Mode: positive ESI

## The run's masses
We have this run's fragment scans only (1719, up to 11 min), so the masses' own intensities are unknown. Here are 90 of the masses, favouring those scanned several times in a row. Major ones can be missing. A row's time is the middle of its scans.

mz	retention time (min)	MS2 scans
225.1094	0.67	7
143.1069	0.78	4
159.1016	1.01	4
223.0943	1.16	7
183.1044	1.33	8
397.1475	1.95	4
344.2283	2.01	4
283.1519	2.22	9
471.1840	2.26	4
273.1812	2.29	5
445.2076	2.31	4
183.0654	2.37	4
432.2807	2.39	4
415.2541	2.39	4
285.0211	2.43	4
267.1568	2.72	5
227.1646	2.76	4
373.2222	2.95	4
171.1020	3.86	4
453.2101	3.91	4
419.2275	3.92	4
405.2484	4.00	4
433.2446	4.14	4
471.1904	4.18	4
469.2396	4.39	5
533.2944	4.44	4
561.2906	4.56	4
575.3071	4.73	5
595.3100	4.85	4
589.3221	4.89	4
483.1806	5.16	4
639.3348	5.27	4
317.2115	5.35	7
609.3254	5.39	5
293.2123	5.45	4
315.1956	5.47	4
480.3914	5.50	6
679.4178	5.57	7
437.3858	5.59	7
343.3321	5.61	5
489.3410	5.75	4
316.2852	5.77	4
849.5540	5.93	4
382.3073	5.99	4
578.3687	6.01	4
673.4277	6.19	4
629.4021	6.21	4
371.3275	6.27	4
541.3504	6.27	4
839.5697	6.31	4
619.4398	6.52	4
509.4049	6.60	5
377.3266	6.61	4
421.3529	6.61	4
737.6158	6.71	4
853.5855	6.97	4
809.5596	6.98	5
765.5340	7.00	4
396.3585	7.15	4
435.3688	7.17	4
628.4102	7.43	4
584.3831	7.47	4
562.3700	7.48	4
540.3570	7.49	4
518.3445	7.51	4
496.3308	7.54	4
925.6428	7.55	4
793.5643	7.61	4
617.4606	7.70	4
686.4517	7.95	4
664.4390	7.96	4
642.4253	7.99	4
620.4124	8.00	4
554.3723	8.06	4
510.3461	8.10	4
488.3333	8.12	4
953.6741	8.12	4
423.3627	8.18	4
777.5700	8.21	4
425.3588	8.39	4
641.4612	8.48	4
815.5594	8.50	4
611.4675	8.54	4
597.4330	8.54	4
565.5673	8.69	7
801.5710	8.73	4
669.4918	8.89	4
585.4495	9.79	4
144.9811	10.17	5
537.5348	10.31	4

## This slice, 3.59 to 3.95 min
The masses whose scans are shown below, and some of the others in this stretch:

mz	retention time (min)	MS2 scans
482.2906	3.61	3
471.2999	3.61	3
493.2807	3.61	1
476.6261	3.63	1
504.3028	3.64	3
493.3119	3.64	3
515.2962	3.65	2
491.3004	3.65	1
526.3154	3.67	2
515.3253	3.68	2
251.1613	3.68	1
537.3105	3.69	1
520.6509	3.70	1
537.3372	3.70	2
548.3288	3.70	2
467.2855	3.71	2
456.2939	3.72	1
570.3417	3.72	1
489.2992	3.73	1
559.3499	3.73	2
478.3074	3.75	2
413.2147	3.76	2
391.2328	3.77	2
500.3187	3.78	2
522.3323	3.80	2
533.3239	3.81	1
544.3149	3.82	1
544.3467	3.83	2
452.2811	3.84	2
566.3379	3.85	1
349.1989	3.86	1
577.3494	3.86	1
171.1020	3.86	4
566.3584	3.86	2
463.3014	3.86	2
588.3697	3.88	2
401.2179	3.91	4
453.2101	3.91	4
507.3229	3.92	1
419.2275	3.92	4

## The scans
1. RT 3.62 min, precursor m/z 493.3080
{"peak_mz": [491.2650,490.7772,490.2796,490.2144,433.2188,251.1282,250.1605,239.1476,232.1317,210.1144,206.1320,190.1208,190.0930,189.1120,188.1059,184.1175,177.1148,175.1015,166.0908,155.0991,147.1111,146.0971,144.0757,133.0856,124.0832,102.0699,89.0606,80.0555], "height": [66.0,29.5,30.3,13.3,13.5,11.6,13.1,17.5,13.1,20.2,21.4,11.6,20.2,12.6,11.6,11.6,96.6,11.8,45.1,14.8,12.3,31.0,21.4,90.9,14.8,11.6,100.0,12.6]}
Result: By mass alone: 146.0971 C10H12N+.

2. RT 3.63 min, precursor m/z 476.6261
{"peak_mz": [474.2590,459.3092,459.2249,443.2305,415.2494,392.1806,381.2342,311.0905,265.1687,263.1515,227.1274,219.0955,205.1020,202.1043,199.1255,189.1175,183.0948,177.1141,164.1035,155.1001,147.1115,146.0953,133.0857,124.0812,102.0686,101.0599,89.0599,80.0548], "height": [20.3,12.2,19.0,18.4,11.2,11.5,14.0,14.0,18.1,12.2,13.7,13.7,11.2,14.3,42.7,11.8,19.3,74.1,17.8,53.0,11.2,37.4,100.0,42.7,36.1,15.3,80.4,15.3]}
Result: By mass alone: 101.0599 C5H9O2+, 89.0599 C4H9O2+. Possible markers: 89.0599 (polyethylene glycol unit).

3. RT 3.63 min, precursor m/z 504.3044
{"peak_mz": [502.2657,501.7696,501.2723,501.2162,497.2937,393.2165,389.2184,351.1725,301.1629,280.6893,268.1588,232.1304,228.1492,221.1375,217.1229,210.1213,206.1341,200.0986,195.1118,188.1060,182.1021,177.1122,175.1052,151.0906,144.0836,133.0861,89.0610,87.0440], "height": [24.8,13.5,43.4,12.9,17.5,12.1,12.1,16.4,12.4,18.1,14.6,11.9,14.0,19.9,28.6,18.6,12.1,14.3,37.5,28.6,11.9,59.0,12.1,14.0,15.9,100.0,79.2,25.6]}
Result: By mass alone: 87.0440 C4H7O2+.

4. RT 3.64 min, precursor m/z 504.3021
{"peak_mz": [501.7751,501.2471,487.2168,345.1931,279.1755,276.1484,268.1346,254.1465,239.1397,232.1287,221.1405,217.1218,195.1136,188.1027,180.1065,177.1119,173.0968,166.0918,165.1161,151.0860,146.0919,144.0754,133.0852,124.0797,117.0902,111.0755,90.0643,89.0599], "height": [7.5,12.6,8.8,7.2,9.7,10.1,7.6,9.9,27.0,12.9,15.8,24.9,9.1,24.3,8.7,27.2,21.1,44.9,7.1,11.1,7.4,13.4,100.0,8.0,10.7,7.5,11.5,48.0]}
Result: Ion formula C21H46NO12+; adduct and structure open. A better scan would help confirm this. (p = 0.91).
Peak assignments:
- 89.0599: C4H9O2+
- 117.0902: C6H13O2+
- 173.0968: C12H13O+
- 217.1218: C14H17O2+
- 221.1405: C13H19NO2+•
- 268.1346: C17H18NO2+

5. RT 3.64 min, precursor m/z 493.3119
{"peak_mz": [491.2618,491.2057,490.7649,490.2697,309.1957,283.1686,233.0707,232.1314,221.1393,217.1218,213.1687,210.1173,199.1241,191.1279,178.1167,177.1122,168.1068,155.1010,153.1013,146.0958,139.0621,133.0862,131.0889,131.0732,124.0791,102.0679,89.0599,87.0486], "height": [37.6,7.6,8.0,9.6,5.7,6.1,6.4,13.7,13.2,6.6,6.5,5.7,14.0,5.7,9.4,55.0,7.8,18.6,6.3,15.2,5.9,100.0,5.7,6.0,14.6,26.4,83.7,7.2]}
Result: By mass alone: 146.0958 C10H12N+, 89.0599 C4H9O2+. Possible markers: 89.0599 (polyethylene glycol unit).

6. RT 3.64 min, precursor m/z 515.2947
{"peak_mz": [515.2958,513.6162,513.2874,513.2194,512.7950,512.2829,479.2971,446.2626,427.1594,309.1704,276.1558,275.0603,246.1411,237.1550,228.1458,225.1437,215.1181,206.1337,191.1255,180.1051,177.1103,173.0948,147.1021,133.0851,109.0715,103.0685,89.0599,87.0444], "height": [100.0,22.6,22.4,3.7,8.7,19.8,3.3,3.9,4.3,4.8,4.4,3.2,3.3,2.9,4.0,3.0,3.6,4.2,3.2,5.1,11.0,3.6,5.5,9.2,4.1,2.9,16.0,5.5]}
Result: By mass alone: 147.1021 C7H15O3+, 89.0599 C4H9O2+, 87.0444 C4H7O2+. Possible markers: 89.0599 (polyethylene glycol unit).

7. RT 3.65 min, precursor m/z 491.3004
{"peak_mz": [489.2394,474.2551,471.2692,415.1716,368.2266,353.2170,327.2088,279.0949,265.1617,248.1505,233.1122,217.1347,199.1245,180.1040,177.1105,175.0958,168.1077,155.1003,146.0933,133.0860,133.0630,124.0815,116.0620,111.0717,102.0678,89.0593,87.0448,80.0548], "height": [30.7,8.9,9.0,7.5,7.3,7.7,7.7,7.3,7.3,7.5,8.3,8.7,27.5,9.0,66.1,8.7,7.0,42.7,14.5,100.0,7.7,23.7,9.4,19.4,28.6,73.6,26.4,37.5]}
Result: Tentative composition C28H43O7+. A better scan would help confirm this.

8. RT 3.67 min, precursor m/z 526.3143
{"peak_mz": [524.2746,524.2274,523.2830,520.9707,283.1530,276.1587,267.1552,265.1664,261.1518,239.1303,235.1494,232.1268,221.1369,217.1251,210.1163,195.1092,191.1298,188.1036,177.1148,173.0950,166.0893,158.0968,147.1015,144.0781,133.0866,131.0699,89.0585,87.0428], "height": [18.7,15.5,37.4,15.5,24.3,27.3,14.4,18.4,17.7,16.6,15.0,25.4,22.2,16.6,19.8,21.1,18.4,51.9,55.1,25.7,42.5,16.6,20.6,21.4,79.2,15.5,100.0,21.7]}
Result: Tentative composition C24H49NO9P+. This spectrum alone may not be enough to confirm it.

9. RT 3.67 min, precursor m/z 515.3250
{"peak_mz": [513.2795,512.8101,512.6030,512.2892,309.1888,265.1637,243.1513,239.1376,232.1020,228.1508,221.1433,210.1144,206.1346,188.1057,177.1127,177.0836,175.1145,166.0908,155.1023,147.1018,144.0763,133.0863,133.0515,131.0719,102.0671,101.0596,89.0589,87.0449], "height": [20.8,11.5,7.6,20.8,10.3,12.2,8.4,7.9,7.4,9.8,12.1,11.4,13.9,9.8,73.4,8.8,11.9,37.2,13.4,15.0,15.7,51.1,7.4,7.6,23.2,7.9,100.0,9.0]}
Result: Ion C23H48NO11+, likely [M+NH4]+ of C23H44O11; structure open. The selected precursor is its M+1 isotope peak. (p = 0.70)

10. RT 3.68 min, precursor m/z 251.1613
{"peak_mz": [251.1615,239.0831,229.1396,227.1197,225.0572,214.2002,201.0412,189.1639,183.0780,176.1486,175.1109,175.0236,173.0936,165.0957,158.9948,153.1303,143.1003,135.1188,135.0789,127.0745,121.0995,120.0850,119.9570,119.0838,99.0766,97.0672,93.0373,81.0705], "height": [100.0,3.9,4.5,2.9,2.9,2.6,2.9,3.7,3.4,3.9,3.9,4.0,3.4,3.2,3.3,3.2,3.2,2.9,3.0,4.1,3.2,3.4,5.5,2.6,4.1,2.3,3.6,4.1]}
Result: Tentative composition C13H24NaO3+. A better scan would help confirm this.

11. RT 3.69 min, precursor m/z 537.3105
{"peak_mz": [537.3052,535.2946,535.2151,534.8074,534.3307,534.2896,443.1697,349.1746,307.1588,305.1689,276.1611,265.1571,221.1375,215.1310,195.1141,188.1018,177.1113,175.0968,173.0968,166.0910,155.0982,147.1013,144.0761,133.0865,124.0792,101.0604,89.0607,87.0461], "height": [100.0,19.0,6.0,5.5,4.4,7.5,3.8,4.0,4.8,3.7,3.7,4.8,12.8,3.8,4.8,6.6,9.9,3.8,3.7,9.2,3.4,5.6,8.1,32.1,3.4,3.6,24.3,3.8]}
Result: By mass alone: 101.0604 C5H9O2+.

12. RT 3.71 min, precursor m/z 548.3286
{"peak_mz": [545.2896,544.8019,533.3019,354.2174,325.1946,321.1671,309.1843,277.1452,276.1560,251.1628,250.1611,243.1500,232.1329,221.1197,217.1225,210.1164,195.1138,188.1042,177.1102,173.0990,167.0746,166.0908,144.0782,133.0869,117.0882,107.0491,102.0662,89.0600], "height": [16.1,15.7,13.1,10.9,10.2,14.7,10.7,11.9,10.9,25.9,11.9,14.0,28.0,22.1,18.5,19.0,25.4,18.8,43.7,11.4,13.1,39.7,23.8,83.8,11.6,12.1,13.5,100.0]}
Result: By mass alone: 107.0491 C7H7O+, 102.0662 C3H8N3O+, 89.0600 C4H9O2+. Possible markers: 89.0600 (polyethylene glycol unit).

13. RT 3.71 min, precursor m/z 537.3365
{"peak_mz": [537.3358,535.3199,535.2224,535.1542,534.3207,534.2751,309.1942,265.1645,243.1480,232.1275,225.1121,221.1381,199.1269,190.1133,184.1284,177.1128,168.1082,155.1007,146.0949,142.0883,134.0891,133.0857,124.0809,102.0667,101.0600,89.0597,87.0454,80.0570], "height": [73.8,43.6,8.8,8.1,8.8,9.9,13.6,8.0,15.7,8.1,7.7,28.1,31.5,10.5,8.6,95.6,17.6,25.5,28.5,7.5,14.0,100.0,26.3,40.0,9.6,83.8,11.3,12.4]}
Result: Tentative composition C27H54O6PS+. A better scan would help confirm this.

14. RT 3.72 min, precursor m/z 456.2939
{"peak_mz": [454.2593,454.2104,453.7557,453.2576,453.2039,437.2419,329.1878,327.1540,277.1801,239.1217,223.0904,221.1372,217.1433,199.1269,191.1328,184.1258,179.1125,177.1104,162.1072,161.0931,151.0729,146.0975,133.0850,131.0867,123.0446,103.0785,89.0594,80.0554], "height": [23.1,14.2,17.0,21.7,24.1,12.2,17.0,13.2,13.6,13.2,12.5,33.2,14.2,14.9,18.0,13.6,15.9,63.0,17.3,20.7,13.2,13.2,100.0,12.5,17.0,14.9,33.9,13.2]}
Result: Tentative composition C24H42NO7+. A better scan would help confirm this.

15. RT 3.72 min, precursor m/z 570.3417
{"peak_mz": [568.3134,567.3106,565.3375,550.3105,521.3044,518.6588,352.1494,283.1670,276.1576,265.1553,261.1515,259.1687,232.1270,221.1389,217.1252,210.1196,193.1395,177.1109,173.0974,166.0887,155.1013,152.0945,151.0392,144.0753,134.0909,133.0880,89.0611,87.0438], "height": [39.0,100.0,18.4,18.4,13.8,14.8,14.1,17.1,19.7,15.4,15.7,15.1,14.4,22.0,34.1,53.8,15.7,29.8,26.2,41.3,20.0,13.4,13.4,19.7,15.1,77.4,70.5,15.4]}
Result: By mass alone: 87.0438 C4H7O2+.

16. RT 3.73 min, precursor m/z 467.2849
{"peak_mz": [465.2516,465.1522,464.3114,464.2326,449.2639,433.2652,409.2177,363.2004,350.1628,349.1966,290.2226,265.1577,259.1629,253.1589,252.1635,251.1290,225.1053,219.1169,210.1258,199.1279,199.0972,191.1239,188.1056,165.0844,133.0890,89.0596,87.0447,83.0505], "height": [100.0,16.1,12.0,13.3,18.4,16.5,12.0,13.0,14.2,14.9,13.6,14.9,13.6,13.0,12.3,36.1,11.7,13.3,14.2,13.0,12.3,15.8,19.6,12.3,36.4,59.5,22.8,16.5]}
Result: Tentative composition C22H43O10+. A better scan would help confirm this. Much of the strong signal is not assigned to this ion.

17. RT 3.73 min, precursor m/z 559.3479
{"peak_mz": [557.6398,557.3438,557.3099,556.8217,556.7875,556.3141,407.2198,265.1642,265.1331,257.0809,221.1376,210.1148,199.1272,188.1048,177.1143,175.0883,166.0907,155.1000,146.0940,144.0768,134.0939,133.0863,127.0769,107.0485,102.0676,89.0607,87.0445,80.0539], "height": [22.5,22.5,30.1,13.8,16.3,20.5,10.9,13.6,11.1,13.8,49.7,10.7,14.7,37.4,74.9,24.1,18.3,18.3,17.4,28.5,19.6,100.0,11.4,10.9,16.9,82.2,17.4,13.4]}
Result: Tentative composition C29H51O10+. A better scan would help confirm this. (p = 0.74).
Peak assignments:
- 87.0445: C4H7O2+
- 89.0607: C4H9O2+
- 107.0485: C7H7O+
- 221.1376: C10H21O5+
- 257.0809: C15H13O4+
- 265.1642: C12H25O6+

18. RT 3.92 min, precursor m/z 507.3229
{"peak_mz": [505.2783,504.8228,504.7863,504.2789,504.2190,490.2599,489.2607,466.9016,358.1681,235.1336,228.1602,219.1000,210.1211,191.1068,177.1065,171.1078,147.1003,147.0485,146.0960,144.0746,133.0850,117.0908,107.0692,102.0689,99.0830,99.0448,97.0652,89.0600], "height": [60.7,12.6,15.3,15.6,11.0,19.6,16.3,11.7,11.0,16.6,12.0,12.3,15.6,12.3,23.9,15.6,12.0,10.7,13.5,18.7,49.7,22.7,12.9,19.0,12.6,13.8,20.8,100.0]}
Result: By mass alone: 146.0960 C10H12N+, 99.0448 C5H7O2+, 97.0652 C6H9O+, 89.0600 C4H9O2+. Possible markers: 89.0600 (polyethylene glycol unit).

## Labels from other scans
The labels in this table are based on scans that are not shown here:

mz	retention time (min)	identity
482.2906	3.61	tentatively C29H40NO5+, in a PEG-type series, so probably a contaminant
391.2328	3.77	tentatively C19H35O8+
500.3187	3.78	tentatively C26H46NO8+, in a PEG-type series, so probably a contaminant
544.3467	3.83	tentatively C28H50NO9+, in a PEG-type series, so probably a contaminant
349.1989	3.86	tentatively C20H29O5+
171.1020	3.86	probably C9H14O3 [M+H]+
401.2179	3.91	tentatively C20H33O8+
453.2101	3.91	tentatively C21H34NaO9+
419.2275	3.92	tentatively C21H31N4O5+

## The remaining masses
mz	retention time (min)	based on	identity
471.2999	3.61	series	probably an ethoxylated polymer, in a series 44.026 Da apart in neutral mass
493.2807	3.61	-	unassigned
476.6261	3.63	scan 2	unassigned
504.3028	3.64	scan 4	probably C21H46NO12+, in a PEG-type series, so probably a contaminant
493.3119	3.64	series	probably an ethoxylated polymer, in a series 44.026 Da apart in neutral mass
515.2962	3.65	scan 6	unassigned
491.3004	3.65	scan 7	tentatively C28H43O7+
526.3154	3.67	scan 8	tentatively C24H49NO9P+, in a PEG-type series, so probably a contaminant
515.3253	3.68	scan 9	perhaps an isotope peak of C23H48NO11+, in a PEG-type series, so probably a contaminant
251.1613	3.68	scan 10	tentatively C13H24NaO3+
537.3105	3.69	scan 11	unassigned
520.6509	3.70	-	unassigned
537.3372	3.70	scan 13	tentatively C27H54O6PS+, in a PEG-type series, so probably a contaminant
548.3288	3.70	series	probably an ethoxylated polymer, in a series 44.026 Da apart in neutral mass
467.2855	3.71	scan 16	tentatively C22H43O10+ (the spectrum may be mixed)
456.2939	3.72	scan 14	tentatively C24H42NO7+, in a PEG-type series, so probably a contaminant
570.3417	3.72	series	probably an ethoxylated polymer, in a series 44.026 Da apart in neutral mass
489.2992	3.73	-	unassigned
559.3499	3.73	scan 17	tentatively C29H51O10+, in a PEG-type series, so probably a contaminant
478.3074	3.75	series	probably an ethoxylated polymer, in a series 44.026 Da apart in neutral mass
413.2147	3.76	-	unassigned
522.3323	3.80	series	probably an ethoxylated polymer, in a series 44.026 Da apart in neutral mass
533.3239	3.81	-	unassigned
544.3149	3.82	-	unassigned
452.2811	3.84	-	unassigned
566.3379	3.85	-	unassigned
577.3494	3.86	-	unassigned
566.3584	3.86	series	probably an ethoxylated polymer, in a series 44.026 Da apart in neutral mass
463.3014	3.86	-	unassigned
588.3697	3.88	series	probably an ethoxylated polymer, in a series 44.026 Da apart in neutral mass
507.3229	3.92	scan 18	unassigned